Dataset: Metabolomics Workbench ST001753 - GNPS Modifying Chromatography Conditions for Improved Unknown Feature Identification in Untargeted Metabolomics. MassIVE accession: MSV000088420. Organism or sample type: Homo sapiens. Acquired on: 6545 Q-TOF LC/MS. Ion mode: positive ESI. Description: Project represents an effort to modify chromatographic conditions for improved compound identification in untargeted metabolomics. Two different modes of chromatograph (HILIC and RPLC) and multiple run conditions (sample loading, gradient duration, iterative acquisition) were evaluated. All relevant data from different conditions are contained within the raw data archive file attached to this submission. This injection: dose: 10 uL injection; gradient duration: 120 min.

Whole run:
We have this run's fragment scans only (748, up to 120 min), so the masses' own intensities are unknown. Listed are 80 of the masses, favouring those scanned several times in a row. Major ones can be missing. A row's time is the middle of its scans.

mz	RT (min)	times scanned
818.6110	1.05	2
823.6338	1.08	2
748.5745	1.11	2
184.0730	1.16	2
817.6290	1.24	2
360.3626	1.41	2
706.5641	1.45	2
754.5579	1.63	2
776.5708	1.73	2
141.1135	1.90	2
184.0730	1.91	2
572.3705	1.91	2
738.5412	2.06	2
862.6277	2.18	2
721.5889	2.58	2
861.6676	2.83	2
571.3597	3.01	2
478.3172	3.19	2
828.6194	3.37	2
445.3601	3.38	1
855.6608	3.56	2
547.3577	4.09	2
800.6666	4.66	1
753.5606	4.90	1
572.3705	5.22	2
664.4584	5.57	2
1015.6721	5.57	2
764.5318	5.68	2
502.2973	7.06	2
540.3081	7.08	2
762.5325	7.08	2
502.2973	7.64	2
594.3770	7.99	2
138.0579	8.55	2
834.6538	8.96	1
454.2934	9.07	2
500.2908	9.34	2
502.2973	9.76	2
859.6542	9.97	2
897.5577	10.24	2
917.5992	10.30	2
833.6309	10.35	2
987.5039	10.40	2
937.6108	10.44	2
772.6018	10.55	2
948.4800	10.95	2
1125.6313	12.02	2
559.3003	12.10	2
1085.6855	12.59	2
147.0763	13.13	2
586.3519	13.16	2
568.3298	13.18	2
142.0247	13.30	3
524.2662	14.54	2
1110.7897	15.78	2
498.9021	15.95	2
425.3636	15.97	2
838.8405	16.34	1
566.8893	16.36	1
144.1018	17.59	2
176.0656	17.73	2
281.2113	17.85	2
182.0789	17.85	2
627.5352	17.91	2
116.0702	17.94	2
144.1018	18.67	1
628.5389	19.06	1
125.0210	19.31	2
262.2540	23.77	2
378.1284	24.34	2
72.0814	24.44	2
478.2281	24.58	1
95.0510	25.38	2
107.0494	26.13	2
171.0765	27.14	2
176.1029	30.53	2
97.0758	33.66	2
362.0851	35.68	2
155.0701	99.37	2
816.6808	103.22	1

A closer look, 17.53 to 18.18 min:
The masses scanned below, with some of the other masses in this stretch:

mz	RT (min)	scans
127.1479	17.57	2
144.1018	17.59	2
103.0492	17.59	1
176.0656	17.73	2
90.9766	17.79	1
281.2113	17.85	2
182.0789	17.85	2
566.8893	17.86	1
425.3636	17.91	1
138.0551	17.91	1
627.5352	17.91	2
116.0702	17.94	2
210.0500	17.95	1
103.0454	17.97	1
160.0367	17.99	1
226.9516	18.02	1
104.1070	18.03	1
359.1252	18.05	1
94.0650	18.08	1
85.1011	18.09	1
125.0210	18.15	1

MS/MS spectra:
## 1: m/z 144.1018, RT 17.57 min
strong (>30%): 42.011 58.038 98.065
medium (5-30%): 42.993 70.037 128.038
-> Best ion formula, uncertain: C7H14NO2+. Some main peaks are unassigned, so the spectrum may be mixed.

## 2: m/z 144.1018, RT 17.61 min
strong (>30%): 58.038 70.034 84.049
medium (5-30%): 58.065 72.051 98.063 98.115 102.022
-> Best ion formula, uncertain: C7H14NO2+. Some main peaks are unassigned, so the spectrum may be mixed.

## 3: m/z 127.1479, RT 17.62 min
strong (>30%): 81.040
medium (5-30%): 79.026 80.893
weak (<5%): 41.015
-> Best ion formula, uncertain: C9H19+. Some main peaks are unassigned, so the spectrum may be mixed.

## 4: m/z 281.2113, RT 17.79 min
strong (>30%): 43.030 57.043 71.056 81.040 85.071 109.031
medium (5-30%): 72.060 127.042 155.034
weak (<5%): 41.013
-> Best ion formula, uncertain: C17H29O3+. A better scan would help confirm this. Some main peaks are unassigned, so the spectrum may be mixed.

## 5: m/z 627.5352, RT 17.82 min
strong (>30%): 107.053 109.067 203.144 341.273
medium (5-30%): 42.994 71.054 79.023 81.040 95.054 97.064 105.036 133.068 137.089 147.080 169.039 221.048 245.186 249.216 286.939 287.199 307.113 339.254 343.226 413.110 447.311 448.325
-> Best ion formula, uncertain: C41H71O4+.

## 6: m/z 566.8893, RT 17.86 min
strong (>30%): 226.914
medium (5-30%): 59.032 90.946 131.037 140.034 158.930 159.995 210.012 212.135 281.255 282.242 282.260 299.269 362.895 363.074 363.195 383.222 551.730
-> Reads as salt cluster ion. A better scan would help confirm this.

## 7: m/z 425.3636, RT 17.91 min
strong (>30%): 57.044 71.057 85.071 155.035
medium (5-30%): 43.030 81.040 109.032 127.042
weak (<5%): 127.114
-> Best ion formula, uncertain: C26H49O4+. A better scan would help confirm this. Some main peaks are unassigned, so the spectrum may be mixed.

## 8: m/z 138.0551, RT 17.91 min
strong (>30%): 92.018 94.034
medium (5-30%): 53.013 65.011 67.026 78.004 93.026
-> Best ion formula, uncertain: C7H8NO2+. Some main peaks are unassigned, so the spectrum may be mixed.

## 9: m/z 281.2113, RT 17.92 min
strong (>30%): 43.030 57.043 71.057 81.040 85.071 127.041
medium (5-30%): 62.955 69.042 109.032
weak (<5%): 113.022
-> Composition C17H29O3+; not identified further. A better scan would help confirm this. Some main peaks are unassigned, so the spectrum may be mixed.

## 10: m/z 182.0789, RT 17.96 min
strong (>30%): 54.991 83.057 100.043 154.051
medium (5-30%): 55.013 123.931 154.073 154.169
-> Best ion formula, uncertain: C7H13NNaO3+. A better scan would help confirm this.

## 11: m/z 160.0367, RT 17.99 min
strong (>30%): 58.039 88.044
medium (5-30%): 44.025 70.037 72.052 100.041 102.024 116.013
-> Best ion formula, uncertain: C7H7NNaO2+. This ion alone may not settle the call.

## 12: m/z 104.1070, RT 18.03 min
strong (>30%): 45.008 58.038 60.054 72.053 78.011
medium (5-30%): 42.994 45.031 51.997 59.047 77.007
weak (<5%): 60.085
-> Composition C5H14NO+; not identified further. A better scan would help confirm this. Some main peaks are unassigned, so the spectrum may be mixed.

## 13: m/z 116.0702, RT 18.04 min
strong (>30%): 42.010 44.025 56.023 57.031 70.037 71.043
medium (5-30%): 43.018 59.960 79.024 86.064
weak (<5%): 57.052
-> Best ion formula, uncertain: C5H10NO2+. Some main peaks are unassigned, so the spectrum may be mixed.

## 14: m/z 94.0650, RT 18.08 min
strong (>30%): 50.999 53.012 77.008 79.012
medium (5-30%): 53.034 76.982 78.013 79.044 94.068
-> Best ion formula, uncertain: C6H8N+. Some main peaks are unassigned, so the spectrum may be mixed.

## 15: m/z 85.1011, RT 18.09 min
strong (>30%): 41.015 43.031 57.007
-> Composition C6H13+; not identified further. Some main peaks are unassigned, so the spectrum may be mixed.

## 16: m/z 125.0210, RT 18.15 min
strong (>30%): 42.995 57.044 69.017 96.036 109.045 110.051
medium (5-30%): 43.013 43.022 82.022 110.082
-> Best ion formula, uncertain: C4H6NaO3+. This ion alone may not settle the call. Some main peaks are unassigned, so the spectrum may be mixed.

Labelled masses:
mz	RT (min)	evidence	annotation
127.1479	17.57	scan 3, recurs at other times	tentatively C9H19+ (the spectrum may be mixed) (perhaps background, or a peak's tail)
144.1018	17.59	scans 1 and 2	tentatively C7H14NO2+ (the spectrum may be mixed)
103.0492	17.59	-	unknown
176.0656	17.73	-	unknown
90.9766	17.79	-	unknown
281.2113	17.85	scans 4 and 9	tentatively C17H29O3+ (the spectrum may be mixed)
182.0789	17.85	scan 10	tentatively C7H13NNaO3+
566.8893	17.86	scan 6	probably a salt cluster ion
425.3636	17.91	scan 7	tentatively C26H49O4+ (the spectrum may be mixed)
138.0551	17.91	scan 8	tentatively C7H8NO2+ (the spectrum may be mixed)
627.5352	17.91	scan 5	tentatively C41H71O4+
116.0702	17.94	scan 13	tentatively C5H10NO2+ (the spectrum may be mixed)
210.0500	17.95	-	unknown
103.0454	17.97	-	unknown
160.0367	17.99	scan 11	tentatively C7H7NNaO2+
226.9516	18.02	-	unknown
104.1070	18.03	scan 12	probably C5H14NO+ (the spectrum may be mixed)
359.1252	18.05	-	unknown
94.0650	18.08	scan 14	tentatively C6H8N+ (the spectrum may be mixed)
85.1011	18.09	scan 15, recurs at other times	probably C6H13+ (the spectrum may be mixed) (perhaps background, or a peak's tail)
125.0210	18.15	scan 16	tentatively C4H6NaO3+ (the spectrum may be mixed)